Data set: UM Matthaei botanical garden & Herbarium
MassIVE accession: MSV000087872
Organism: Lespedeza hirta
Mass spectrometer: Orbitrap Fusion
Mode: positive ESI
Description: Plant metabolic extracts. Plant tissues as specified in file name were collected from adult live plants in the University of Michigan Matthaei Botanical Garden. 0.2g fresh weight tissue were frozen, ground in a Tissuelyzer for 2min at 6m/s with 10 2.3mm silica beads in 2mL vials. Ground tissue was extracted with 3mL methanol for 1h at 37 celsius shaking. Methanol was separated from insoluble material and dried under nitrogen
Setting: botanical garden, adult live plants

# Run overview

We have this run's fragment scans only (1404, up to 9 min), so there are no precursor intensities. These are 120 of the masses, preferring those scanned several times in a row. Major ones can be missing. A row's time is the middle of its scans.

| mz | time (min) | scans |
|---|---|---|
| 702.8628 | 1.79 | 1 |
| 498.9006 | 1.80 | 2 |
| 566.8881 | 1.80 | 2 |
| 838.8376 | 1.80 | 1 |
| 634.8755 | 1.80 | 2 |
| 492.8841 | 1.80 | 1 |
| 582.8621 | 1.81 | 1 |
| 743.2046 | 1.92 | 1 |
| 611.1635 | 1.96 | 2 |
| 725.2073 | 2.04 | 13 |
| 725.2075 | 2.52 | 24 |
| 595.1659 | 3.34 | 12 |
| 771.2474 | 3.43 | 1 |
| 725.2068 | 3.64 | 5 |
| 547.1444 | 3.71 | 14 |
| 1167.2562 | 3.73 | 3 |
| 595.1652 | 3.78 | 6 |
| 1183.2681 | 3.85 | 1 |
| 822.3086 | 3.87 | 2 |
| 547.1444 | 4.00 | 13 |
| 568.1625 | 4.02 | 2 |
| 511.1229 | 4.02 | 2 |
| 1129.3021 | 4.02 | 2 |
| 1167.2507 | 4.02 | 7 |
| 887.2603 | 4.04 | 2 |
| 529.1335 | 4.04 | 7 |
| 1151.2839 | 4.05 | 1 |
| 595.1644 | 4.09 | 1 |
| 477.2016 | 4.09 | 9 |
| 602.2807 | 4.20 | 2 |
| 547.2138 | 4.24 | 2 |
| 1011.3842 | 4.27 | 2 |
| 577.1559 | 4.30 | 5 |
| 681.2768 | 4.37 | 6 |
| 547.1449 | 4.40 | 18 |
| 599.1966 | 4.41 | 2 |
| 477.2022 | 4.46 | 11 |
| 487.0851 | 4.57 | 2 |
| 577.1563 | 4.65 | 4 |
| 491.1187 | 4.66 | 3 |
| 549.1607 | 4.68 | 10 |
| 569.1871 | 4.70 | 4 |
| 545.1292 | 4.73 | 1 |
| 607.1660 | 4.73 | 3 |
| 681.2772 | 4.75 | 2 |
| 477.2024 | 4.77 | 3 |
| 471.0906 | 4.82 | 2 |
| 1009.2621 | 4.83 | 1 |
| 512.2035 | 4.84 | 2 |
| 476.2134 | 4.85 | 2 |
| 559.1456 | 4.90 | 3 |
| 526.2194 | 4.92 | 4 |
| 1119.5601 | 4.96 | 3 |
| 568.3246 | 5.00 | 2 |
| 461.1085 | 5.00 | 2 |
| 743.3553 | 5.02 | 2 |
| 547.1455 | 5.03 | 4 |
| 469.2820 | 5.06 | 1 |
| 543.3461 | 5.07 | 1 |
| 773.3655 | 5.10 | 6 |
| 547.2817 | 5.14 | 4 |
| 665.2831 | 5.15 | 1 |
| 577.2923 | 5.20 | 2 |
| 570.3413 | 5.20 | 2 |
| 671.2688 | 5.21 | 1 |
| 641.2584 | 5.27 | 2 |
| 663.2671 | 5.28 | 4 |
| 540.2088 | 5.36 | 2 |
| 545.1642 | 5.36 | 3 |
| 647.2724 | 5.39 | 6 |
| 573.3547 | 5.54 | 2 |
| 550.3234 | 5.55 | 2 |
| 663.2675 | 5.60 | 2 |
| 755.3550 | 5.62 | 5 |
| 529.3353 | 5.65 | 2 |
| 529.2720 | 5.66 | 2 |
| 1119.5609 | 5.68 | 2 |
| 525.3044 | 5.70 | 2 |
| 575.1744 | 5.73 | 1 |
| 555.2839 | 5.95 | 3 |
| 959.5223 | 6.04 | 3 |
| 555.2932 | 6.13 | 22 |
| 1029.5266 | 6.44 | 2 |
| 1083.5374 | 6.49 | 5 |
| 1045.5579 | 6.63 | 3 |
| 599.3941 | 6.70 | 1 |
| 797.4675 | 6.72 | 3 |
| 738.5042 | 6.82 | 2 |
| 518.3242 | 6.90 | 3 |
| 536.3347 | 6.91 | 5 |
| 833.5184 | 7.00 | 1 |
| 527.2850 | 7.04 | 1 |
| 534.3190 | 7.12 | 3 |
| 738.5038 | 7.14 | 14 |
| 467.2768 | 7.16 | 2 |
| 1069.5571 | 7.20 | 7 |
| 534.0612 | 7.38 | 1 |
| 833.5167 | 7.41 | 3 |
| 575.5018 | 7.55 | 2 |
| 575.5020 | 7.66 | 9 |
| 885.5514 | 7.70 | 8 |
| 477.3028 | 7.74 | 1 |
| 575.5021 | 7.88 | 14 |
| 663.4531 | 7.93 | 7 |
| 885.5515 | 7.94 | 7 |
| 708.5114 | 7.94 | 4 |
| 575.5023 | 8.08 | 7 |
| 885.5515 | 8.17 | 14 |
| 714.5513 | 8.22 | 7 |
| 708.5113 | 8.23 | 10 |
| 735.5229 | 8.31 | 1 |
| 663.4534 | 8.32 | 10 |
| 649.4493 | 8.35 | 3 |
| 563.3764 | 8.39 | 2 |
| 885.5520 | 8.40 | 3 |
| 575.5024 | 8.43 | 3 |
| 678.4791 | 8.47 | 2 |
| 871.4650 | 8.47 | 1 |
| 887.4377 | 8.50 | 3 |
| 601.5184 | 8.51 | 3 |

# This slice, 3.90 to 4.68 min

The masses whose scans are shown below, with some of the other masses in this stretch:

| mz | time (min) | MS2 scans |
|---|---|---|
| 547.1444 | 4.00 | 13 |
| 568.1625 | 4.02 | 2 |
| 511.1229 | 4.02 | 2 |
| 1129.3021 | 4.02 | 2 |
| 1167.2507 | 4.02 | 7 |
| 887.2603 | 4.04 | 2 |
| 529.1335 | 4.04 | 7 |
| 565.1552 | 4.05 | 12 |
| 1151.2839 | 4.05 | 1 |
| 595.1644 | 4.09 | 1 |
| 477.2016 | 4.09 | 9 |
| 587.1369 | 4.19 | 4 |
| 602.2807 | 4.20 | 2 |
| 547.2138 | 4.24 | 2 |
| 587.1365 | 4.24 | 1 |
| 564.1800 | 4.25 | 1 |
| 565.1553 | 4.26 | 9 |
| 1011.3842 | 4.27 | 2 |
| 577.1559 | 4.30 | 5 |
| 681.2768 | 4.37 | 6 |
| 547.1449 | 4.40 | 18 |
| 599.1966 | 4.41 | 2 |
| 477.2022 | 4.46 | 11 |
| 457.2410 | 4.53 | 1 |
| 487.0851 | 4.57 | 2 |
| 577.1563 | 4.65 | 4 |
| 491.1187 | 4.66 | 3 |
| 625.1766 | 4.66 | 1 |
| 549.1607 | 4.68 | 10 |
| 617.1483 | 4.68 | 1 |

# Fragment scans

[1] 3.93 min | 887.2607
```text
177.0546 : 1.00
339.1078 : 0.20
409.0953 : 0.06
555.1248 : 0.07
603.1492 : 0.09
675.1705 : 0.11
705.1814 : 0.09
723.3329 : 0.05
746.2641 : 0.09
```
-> Best ion formula, uncertain: C42H47O21+.
Peak formulas, by exact mass: 177.0546 C10H9O3+; 339.1078 C16H19O8+; 603.1492 C32H27O12+; 675.1705 C35H31O14+; 705.1814 C36H33O15+

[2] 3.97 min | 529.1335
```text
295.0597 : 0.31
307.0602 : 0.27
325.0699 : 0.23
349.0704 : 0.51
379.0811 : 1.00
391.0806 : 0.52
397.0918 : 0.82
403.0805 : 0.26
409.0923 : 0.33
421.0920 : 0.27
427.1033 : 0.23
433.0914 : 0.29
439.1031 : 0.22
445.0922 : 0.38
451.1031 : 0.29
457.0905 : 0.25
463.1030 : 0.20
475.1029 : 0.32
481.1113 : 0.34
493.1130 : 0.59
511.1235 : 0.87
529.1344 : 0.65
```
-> The ion is C26H25O12+. Class: Flavonoids.
Peak formulas, by exact mass: 295.0597 C17H11O5+; 307.0602 C18H11O5+; 325.0699 C18H13O6+; 349.0704 C20H13O6+; 379.0811 C21H15O7+; 391.0806 C22H15O7+; 397.0918 C21H17O8+; 403.0805 C23H15O7+; 409.0923 C22H17O8+; 421.0920 C23H17O8+; 427.1033 C22H19O9+; 433.0914 C24H17O8+; 439.1031 C23H19O9+ loss of C3H6O3; 445.0922 C25H17O8+; 451.1031 C24H19O9+ loss of C2H6O3; 457.0905 C26H17O8+; 463.1030 C25H19O9+; 475.1029 C26H19O9+ loss of 3 H2O; 493.1130 C26H21O10+ loss of 2 H2O; 511.1235 C26H23O11+ loss of H2O; 529.1344 C26H25O12+ precursor

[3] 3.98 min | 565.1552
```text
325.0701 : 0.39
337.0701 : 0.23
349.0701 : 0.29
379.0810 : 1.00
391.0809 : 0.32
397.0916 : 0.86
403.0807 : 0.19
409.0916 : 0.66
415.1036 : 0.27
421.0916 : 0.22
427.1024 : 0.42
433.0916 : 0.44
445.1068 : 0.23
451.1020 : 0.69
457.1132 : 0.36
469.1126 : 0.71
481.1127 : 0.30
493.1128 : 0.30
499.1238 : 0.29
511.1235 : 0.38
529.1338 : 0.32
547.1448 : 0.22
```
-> The ion is C26H29O14+. Class: Flavonoids.
Peak formulas, by exact mass: 325.0701 C18H13O6+; 337.0701 C19H13O6+; 397.0916 C21H17O8+; 403.0807 C23H15O7+; 415.1036 C21H19O9+; 421.0916 C23H17O8+; 427.1024 C22H19O9+; 433.0916 C24H17O8+; 451.1020 C24H19O9+; 457.1132 C23H21O10+; 469.1126 C24H21O10+; 481.1127 C25H21O10+; 493.1128 C26H21O10+; 499.1238 C25H23O11+; 511.1235 C26H23O11+ loss of 3 H2O; 529.1338 C26H25O12+ loss of 2 H2O; 547.1448 C26H27O13+ loss of H2O

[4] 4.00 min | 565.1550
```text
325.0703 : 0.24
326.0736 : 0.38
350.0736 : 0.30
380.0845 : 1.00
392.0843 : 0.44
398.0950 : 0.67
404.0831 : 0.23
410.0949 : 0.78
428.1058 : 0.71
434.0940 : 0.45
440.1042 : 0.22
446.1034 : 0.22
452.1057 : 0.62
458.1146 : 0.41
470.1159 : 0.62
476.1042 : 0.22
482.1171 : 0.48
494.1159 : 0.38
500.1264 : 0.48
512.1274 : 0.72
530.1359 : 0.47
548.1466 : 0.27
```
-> The ion is C26H29O14+. A better scan would help confirm this. Much of the strong signal is not assigned to this ion.

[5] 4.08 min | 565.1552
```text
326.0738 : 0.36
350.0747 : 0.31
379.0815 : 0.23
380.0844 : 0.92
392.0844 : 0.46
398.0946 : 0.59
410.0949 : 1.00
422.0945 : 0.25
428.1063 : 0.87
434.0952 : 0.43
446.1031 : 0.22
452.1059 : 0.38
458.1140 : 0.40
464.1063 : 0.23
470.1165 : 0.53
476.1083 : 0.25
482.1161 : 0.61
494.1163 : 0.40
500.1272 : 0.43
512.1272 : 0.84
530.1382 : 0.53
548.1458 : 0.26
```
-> The ion is C26H29O14+. A better scan would help confirm this.

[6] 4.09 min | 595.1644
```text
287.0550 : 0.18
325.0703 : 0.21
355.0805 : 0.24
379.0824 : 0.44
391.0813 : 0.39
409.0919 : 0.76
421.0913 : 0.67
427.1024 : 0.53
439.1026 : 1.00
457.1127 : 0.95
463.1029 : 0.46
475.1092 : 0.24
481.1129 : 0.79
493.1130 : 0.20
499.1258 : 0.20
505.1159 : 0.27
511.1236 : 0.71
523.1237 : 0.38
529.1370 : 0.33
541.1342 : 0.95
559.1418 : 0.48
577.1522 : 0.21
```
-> The ion is C27H31O15+.
Peak formulas, by exact mass: 287.0550 C15H11O6+; 325.0703 C18H13O6+; 355.0805 C19H15O7+; 427.1024 C22H19O9+; 457.1127 C23H21O10+; 463.1029 C25H19O9+; 475.1092 C19H23O14+; 481.1129 C25H21O10+; 493.1130 C26H21O10+; 499.1258 C25H23O11+; 511.1236 C26H23O11+; 523.1237 C27H23O11+; 541.1342 C27H25O12+ loss of 3 H2O

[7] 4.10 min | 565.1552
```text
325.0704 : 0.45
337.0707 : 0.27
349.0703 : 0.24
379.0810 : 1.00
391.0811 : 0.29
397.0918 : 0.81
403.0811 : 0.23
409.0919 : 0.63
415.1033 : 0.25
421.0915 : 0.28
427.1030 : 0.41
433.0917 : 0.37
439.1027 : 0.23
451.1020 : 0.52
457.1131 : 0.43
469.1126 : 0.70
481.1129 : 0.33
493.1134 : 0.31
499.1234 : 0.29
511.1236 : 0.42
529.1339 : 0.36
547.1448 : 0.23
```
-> The ion is C26H29O14+. Class: Flavonoids.
Peak formulas, by exact mass: 325.0704 C18H13O6+; 337.0707 C19H13O6+; 397.0918 C21H17O8+; 403.0811 C23H15O7+; 415.1033 C21H19O9+; 421.0915 C23H17O8+; 427.1030 C22H19O9+; 433.0917 C24H17O8+; 439.1027 C23H19O9+; 451.1020 C24H19O9+; 457.1131 C23H21O10+; 469.1126 C24H21O10+; 481.1129 C25H21O10+; 493.1134 C26H21O10+; 499.1234 C25H23O11+; 511.1236 C26H23O11+ loss of 3 H2O; 529.1339 C26H25O12+ loss of 2 H2O; 547.1448 C26H27O13+ loss of H2O

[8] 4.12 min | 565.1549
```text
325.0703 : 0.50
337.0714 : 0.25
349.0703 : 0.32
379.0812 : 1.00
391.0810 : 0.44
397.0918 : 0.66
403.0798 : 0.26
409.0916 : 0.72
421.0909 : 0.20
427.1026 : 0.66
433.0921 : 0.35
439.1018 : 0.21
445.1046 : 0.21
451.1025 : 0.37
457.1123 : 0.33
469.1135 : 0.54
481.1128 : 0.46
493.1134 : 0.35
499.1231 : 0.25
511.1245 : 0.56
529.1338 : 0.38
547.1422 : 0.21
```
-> The ion is C26H29O14+. Class: Flavonoids.
Peak formulas, by exact mass: 325.0703 C18H13O6+; 337.0714 C19H13O6+; 397.0918 C21H17O8+; 421.0909 C23H17O8+; 427.1026 C22H19O9+; 433.0921 C24H17O8+; 439.1018 C23H19O9+; 451.1025 C24H19O9+; 457.1123 C23H21O10+; 469.1135 C24H21O10+; 481.1128 C25H21O10+; 493.1134 C26H21O10+; 499.1231 C25H23O11+; 511.1245 C26H23O11+ loss of 3 H2O; 529.1338 C26H25O12+ loss of 2 H2O

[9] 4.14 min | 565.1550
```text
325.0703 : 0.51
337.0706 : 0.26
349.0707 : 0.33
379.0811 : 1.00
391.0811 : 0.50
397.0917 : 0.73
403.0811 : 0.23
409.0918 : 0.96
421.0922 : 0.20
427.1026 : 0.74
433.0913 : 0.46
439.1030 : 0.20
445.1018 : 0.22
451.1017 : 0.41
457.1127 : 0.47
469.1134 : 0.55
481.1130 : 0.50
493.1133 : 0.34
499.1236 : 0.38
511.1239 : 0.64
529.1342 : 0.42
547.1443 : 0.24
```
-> The ion is C26H29O14+. Class: Flavonoids.
Peak formulas, by exact mass: 325.0703 C18H13O6+; 337.0706 C19H13O6+; 397.0917 C21H17O8+; 403.0811 C23H15O7+; 421.0922 C23H17O8+; 427.1026 C22H19O9+; 433.0913 C24H17O8+; 439.1030 C23H19O9+; 451.1017 C24H19O9+; 457.1127 C23H21O10+; 469.1134 C24H21O10+; 481.1130 C25H21O10+; 493.1133 C26H21O10+; 499.1236 C25H23O11+; 511.1239 C26H23O11+ loss of 3 H2O; 529.1342 C26H25O12+ loss of 2 H2O; 547.1443 C26H27O13+ loss of H2O

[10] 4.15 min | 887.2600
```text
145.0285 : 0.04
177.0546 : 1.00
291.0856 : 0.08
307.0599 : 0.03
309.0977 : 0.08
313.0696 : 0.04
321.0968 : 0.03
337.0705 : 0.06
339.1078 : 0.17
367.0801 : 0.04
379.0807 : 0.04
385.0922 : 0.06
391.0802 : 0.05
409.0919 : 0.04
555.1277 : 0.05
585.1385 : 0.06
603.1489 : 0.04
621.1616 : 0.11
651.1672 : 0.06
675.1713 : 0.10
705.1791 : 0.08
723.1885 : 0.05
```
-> Best ion formula, uncertain: C42H47O21+.
Peak formulas, by exact mass: 145.0285 C9H5O2+; 177.0546 C10H9O3+; 291.0856 C15H15O6+; 309.0977 C15H17O7+; 337.0705 C19H13O6+; 339.1078 C16H19O8+; 379.0807 C21H15O7+; 385.0922 C20H17O8+; 391.0802 C22H15O7+; 409.0919 C22H17O8+; 555.1277 C31H23O10+; 585.1385 C32H25O11+; 621.1616 C32H29O13+; 675.1713 C35H31O14+

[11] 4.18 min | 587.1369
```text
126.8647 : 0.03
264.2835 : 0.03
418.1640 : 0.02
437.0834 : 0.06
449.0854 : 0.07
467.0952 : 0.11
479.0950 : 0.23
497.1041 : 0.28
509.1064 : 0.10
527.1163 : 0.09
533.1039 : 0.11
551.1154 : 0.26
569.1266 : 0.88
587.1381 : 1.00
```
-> [M+Na]+ of C26H28O14; best candidate, uncertain: Schaftoside, O=c1cc(-c2ccc(O)cc2)oc2c(C3OCC(O)C(O)C3O)c(O)c(C3OC(CO)C(O)C(O)C3O)c(O)c12. Class: Flavonoids.
Chance of each structure for C26H28O14 [M+Na]+: 0.62 Schaftoside, O=c1cc(-c2ccc(O)cc2)oc2c(C3OCC(O)C(O)C3O)c(O)c(C3OC(CO)C(O)C(O)C3O)c(O)c12; 0.11 Isoschaftoside, O=c1cc(-c2ccc(O)cc2)oc2c(C3OC(CO)C(O)C(O)C3O)c(O)c(C3OCC(O)C(O)C3O)c(O)c12; 0.03 COc1ccc(-c2cc(=O)c3c(O)c(C4OCC(O)C(O)C4O)c(O)c(C4OCC(O)C(O)C4O)c3o2)cc1O; 0.24 other
Peak formulas, by exact mass: 437.0834 C21H18NaO9+; 467.0952 C22H20NaO10+; 479.0950 C23H20NaO10+; 497.1041 C23H22NaO11+ loss of C3H6O3; 527.1163 C24H24NaO12+ loss of C2H4O2; 569.1266 C26H26NaO13+ loss of H2O; 587.1381 C26H28NaO14+ precursor

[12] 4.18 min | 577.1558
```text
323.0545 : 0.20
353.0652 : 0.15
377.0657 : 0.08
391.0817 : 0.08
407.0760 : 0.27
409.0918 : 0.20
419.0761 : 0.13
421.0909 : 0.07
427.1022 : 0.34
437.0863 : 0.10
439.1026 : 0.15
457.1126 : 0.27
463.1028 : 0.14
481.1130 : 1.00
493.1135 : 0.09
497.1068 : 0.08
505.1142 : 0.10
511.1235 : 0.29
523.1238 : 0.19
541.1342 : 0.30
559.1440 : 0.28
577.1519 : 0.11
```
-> Likely formula C27H28O14 ([M+H]+, ion C27H29O14+).
Peak formulas, by exact mass: 323.0545 C18H11O6+; 353.0652 C19H13O7+; 409.0918 C22H17O8+; 427.1022 C22H19O9+; 439.1026 C23H19O9+; 457.1126 C23H21O10+; 463.1028 C25H19O9+; 481.1130 C25H21O10+; 493.1135 C26H21O10+; 497.1068 C25H21O11+; 505.1142 C27H21O10+; 511.1235 C26H23O11+; 523.1238 C27H23O11+ loss of 3 H2O; 541.1342 C27H25O12+ loss of 2 H2O; 559.1440 C27H27O13+ loss of H2O; 577.1519 C27H29O14+ precursor

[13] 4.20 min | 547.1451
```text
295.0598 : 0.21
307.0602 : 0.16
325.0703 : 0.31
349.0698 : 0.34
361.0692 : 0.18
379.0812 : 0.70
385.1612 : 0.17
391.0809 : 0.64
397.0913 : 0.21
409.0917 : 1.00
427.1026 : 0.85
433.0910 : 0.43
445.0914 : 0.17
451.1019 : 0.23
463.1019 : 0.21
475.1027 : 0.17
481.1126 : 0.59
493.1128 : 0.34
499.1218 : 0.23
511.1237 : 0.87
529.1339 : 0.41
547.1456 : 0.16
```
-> [M+H-H2O]+ of C26H28O14; probably Isoschaftoside, O=c1cc(-c2ccc(O)cc2)oc2c(C3OC(CO)C(O)C(O)C3O)c(O)c(C3OCC(O)C(O)C3O)c(O)c12 or a near isomer. Class: Flavonoids.
Peak formulas, by exact mass: 295.0598 C17H11O5+; 307.0602 C18H11O5+; 325.0703 C18H13O6+; 349.0698 C20H13O6+; 379.0812 C21H15O7+; 397.0913 C21H17O8+; 409.0917 C22H17O8+; 427.1026 C22H19O9+; 433.0910 C24H17O8+; 445.0914 C25H17O8+; 451.1019 C24H19O9+; 463.1019 C25H19O9+; 475.1027 C26H19O9+; 481.1126 C25H21O10+; 493.1128 C26H21O10+ loss of 3 H2O; 511.1237 C26H23O11+ loss of 2 H2O; 529.1339 C26H25O12+ loss of H2O; 547.1456 C26H27O13+ precursor

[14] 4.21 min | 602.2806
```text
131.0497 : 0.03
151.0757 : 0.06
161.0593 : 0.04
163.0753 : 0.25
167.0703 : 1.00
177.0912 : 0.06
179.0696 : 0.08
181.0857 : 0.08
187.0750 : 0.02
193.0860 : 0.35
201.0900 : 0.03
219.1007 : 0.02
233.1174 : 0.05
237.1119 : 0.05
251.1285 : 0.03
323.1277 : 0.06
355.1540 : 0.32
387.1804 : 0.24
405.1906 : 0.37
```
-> Tentatively COc1cc(CC(CO)C(COC2OC(CO)C(O)C(O)C2O)Cc2cc(OC)c(O)c(OC)c2)cc(OC)c1O or a related isomer (C28H40O13, [M+NH4]+). Class: Lignan glycosides.
Chance of each structure for C28H40O13 [M+NH4]+: 0.23 COc1cc(CC(CO)C(COC2OC(CO)C(O)C(O)C2O)Cc2cc(OC)c(O)c(OC)c2)cc(OC)c1O; 0.04 COCC(Cc1cc(OC)c(O)c(OC)c1)C(COC1OC(CO)C(O)C(O)C1O)Cc1cc(O)c(O)c(OC)c1; 0.03 COc1cc(CC(CO)C(CO)Cc2cc(OC)c(OC3OC(CO)C(O)C(O)C3O)c(OC)c2)cc(OC)c1O; 0.70 other
Peak formulas, by exact mass: 151.0757 C9H11O2+; 161.0593 C10H9O2+; 163.0753 C10H11O2+; 167.0703 C9H11O3+; 177.0912 C11H13O2+; 179.0696 C10H11O3+; 181.0857 C10H13O3+; 193.0860 C11H13O3+; 233.1174 C14H17O3+; 237.1119 C13H17O4+; 323.1277 C20H19O4+; 405.1906 C22H29O7+

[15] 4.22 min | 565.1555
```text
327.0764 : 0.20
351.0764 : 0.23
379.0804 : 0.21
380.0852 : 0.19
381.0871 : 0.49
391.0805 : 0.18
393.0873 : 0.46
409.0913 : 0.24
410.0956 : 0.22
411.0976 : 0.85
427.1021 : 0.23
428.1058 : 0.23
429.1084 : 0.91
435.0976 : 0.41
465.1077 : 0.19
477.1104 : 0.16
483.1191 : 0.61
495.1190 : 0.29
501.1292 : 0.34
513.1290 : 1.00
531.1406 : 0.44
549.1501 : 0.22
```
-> The ion is C26H29O14+. A better scan would help confirm this. Much of the strong signal is not assigned to this ion.

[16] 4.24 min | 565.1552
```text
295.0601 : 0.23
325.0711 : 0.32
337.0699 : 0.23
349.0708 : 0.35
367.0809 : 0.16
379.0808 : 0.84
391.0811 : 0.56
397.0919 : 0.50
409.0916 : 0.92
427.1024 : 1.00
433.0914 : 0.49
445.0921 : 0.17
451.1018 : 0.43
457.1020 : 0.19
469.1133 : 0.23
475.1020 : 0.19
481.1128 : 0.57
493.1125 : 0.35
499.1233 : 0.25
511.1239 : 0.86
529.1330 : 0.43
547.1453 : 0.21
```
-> [M+H]+, C26H28O14, O=c1cc(-c2ccc(O)cc2)oc2c(C3OC(CO)C(O)C(O)C3O)c(O)c(C3OCC(O)C(O)C3O)c(O)c12, Isoschaftoside [level 2] Regioisomers cannot be ruled out by MS2. Class: Phenylpropanoids and polyketides > Flavonoids.
Peak formulas, by exact mass: 295.0601 C17H11O5+; 325.0711 C18H13O6+; 337.0699 C19H13O6+; 367.0809 C20H15O7+; 397.0919 C21H17O8+; 427.1024 C22H19O9+; 433.0914 C24H17O8+; 445.0921 C25H17O8+; 451.1018 C24H19O9+; 469.1133 C24H21O10+; 475.1020 C26H19O9+; 481.1128 C25H21O10+; 493.1125 C26H21O10+; 499.1233 C25H23O11+; 511.1239 C26H23O11+ loss of 3 H2O; 529.1330 C26H25O12+ loss of 2 H2O

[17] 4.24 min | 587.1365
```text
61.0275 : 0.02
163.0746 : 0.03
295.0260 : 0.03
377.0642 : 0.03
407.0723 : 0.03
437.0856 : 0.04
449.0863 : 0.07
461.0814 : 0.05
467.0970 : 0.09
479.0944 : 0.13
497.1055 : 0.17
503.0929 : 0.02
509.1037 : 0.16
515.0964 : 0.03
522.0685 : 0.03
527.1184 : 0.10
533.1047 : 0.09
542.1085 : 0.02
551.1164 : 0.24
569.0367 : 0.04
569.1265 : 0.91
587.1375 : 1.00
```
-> [M+Na]+ of C26H28O14; best candidate, uncertain: Schaftoside, O=c1cc(-c2ccc(O)cc2)oc2c(C3OCC(O)C(O)C3O)c(O)c(C3OC(CO)C(O)C(O)C3O)c(O)c12. Class: Flavonoids.
Chance of each structure for C26H28O14 [M+Na]+: 0.62 Schaftoside, O=c1cc(-c2ccc(O)cc2)oc2c(C3OCC(O)C(O)C3O)c(O)c(C3OC(CO)C(O)C(O)C3O)c(O)c12; 0.11 Isoschaftoside, O=c1cc(-c2ccc(O)cc2)oc2c(C3OC(CO)C(O)C(O)C3O)c(O)c(C3OCC(O)C(O)C3O)c(O)c12; 0.03 COc1ccc(-c2cc(=O)c3c(O)c(C4OCC(O)C(O)C4O)c(O)c(C4OCC(O)C(O)C4O)c3o2)cc1O; 0.24 other
Peak formulas, by exact mass: 479.0944 C23H20NaO10+; 497.1055 C23H22NaO11+ loss of C3H6O3; 569.1265 C26H26NaO13+ loss of H2O; 587.1375 C26H28NaO14+ precursor

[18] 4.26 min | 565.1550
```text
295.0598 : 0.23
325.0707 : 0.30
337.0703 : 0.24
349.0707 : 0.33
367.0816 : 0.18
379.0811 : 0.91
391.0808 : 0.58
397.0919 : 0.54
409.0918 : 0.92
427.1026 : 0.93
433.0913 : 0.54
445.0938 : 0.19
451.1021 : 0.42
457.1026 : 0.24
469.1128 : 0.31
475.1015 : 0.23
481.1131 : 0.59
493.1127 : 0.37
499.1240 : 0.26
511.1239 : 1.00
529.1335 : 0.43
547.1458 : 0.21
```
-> C26H28O14, seen as [M+H]+. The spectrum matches Isoschaftoside, O=c1cc(-c2ccc(O)cc2)oc2c(C3OC(CO)C(O)C(O)C3O)c(O)c(C3OCC(O)C(O)C3O)c(O)c12 (MSI level 2). (Phenylpropanoids and polyketides > Flavonoids).
Peak formulas, by exact mass: 295.0598 C17H11O5+; 325.0707 C18H13O6+; 337.0703 C19H13O6+; 367.0816 C20H15O7+; 397.0919 C21H17O8+; 427.1026 C22H19O9+; 433.0913 C24H17O8+; 445.0938 C25H17O8+; 451.1021 C24H19O9+; 469.1128 C24H21O10+; 475.1015 C26H19O9+; 481.1131 C25H21O10+; 493.1127 C26H21O10+; 499.1240 C25H23O11+; 511.1239 C26H23O11+ loss of 3 H2O; 529.1335 C26H25O12+ loss of 2 H2O

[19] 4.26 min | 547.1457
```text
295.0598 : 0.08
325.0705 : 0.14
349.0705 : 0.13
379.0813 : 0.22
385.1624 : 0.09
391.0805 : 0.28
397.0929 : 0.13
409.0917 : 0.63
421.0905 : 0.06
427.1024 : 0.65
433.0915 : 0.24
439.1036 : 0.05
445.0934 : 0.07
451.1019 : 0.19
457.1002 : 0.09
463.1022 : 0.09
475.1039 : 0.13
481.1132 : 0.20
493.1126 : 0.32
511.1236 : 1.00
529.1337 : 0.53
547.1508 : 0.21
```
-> [M+H-H2O]+ of C26H28O14; probably Isoschaftoside, O=c1cc(-c2ccc(O)cc2)oc2c(C3OC(CO)C(O)C(O)C3O)c(O)c(C3OCC(O)C(O)C3O)c(O)c12 or a near isomer. Class: Flavonoids.
Peak formulas, by exact mass: 295.0598 C17H11O5+; 325.0705 C18H13O6+; 349.0705 C20H13O6+; 379.0813 C21H15O7+; 397.0929 C21H17O8+; 409.0917 C22H17O8+; 427.1024 C22H19O9+; 433.0915 C24H17O8+; 439.1036 C23H19O9+; 445.0934 C25H17O8+; 451.1019 C24H19O9+; 463.1022 C25H19O9+; 475.1039 C26H19O9+; 481.1132 C25H21O10+; 493.1126 C26H21O10+ loss of 3 H2O; 511.1236 C26H23O11+ loss of 2 H2O; 529.1337 C26H25O12+ loss of H2O; 547.1508 C26H27O13+ precursor

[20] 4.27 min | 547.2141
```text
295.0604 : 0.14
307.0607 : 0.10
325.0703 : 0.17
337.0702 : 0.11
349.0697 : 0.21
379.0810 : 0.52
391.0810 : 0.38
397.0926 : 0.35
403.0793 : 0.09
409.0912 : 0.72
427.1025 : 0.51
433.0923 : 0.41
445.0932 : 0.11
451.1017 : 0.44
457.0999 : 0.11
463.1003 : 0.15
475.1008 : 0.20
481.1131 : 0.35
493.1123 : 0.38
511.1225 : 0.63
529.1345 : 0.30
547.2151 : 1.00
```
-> Best ion formula, uncertain: C26H36NaO11+. A better scan would help confirm this. Much of the strong signal is not assigned to this ion.

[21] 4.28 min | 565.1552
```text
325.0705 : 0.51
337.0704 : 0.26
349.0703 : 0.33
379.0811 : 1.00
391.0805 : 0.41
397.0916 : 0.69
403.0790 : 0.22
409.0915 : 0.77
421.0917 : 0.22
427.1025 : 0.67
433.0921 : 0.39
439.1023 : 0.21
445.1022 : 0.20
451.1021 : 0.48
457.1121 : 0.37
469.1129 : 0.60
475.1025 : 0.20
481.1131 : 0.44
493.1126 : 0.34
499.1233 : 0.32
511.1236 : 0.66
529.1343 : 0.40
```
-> The ion is C26H29O14+. Class: Flavonoids.
Peak formulas, by exact mass: 325.0705 C18H13O6+; 337.0704 C19H13O6+; 397.0916 C21H17O8+; 421.0917 C23H17O8+; 427.1025 C22H19O9+; 433.0921 C24H17O8+; 439.1023 C23H19O9+; 451.1021 C24H19O9+; 457.1121 C23H21O10+; 469.1129 C24H21O10+; 475.1025 C26H19O9+; 481.1131 C25H21O10+; 493.1126 C26H21O10+; 499.1233 C25H23O11+; 511.1236 C26H23O11+ loss of 3 H2O; 529.1343 C26H25O12+ loss of 2 H2O

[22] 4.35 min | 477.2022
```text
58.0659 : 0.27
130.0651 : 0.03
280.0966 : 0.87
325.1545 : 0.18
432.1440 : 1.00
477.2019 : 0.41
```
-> Likely formula C27H28N2O6 ([M+H]+, ion C27H29N2O6+).
Chance of each structure for C27H28N2O6 [M+H]+: 0.20 Yuremamine, CN(C)CCc1c2n(c3ccccc13)C(c1cc(O)c(O)c(O)c1)C(O)C2c1ccc(O)cc1O; 0.12 CN(C)CCc1c(C2c3ccc(O)cc3OC(c3cc(O)c(O)c(O)c3)C2O)[nH]c2ccccc12; 0.03 CN(C)CCc1cn(-c2c(O)cc(O)c3c2OC(c2ccc(O)c(O)c2)C(O)C3)c2ccccc12 (in silico); 0.65 other
Peak formulas, by exact mass: 58.0659 C3H8N+; 280.0966 C17H14NO3+; 325.1545 C19H21N2O3+; 432.1440 C25H22NO6+ loss of C2H7N; 477.2019 C27H29N2O6+ precursor

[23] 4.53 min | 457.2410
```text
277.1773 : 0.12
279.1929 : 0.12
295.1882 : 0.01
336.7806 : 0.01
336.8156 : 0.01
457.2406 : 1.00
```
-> Likely formula C21H38O9 ([M+Na]+, ion C21H38NaO9+).
Peak formulas, by exact mass: 277.1773 C15H26NaO3+; 279.1929 C15H28NaO3+; 295.1882 C15H28NaO4+; 457.2406 C21H38NaO9+ precursor

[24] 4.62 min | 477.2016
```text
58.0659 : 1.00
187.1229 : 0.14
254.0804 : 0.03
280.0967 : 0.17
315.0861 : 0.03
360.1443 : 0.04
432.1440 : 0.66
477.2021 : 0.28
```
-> Likely formula C27H28N2O6 ([M+H]+, ion C27H29N2O6+).
Chance of each structure for C27H28N2O6 [M+H]+: 0.20 Yuremamine, CN(C)CCc1c2n(c3ccccc13)C(c1cc(O)c(O)c(O)c1)C(O)C2c1ccc(O)cc1O; 0.12 CN(C)CCc1c(C2c3ccc(O)cc3OC(c3cc(O)c(O)c(O)c3)C2O)[nH]c2ccccc12; 0.03 CN(C)CCc1cn(-c2c(O)cc(O)c3c2OC(c2ccc(O)c(O)c2)C(O)C3)c2ccccc12 (in silico); 0.65 other
Peak formulas, by exact mass: 58.0659 C3H8N+; 187.1229 C12H15N2+; 280.0967 C17H14NO3+; 432.1440 C25H22NO6+ loss of C2H7N; 477.2021 C27H29N2O6+ precursor

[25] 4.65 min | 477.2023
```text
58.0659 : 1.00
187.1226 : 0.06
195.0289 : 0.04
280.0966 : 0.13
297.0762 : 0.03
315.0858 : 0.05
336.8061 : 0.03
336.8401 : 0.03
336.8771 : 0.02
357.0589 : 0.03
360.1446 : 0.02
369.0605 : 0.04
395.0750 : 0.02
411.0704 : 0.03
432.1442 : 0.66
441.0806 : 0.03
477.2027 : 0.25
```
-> Likely formula C27H28N2O6 ([M+H]+, ion C27H29N2O6+).
Chance of each structure for C27H28N2O6 [M+H]+: 0.20 Yuremamine, CN(C)CCc1c2n(c3ccccc13)C(c1cc(O)c(O)c(O)c1)C(O)C2c1ccc(O)cc1O; 0.12 CN(C)CCc1c(C2c3ccc(O)cc3OC(c3cc(O)c(O)c(O)c3)C2O)[nH]c2ccccc12; 0.03 CN(C)CCc1cn(-c2c(O)cc(O)c3c2OC(c2ccc(O)c(O)c2)C(O)C3)c2ccccc12 (in silico); 0.65 other
Peak formulas, by exact mass: 58.0659 C3H8N+; 187.1226 C12H15N2+; 280.0966 C17H14NO3+; 315.0858 C17H15O6+; 432.1442 C25H22NO6+ loss of C2H7N; 477.2027 C27H29N2O6+ precursor

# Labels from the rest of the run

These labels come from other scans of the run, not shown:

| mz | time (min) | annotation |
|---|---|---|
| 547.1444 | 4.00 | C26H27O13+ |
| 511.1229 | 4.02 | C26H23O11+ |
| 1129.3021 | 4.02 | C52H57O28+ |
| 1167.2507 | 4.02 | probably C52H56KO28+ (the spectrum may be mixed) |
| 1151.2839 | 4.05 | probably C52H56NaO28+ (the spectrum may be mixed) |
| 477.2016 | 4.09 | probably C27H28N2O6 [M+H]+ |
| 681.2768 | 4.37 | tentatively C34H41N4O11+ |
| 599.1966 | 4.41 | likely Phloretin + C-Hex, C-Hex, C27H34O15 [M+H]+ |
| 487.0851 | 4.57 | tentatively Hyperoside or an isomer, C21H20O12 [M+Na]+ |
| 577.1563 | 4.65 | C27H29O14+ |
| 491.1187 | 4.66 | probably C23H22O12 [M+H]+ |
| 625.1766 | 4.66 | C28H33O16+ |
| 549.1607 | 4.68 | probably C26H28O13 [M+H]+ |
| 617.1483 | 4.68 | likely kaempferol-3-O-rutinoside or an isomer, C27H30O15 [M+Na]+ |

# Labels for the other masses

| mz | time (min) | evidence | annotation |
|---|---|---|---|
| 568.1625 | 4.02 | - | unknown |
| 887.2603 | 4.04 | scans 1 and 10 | tentatively C42H47O21+ |
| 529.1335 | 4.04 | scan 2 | C26H25O12+ |
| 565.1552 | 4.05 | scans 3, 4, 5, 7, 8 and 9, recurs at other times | C26H29O14+ (perhaps background, or a peak's tail) |
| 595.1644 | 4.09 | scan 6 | C27H31O15+ |
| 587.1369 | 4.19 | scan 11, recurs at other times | tentatively Schaftoside, C26H28O14 [M+Na]+ (perhaps background, or a peak's tail) |
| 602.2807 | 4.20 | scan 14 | tentatively COc1cc(CC(CO)C(COC2OC(CO)C(O)C(O)C2O)Cc2cc(OC)c(O)c(OC)c2)cc(OC)c1O or an isomer, C28H40O13 [M+NH4]+ |
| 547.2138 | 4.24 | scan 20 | tentatively C26H36NaO11+ (the spectrum may be mixed) |
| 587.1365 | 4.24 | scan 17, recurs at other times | tentatively Schaftoside, C26H28O14 [M+Na]+ (perhaps background, or a peak's tail) |
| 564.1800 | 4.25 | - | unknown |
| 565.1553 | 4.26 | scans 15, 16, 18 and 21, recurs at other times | putatively Isoschaftoside, C26H28O14 [M+H]+ (perhaps background, or a peak's tail) |
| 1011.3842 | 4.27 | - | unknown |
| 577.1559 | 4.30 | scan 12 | probably C27H28O14 [M+H]+ |
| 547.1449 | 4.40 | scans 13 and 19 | likely Isoschaftoside or an isomer, C26H28O14 [M+H-H2O]+ |
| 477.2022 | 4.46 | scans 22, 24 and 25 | probably C27H28N2O6 [M+H]+ |
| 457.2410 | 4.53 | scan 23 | probably C21H38O9 [M+Na]+ |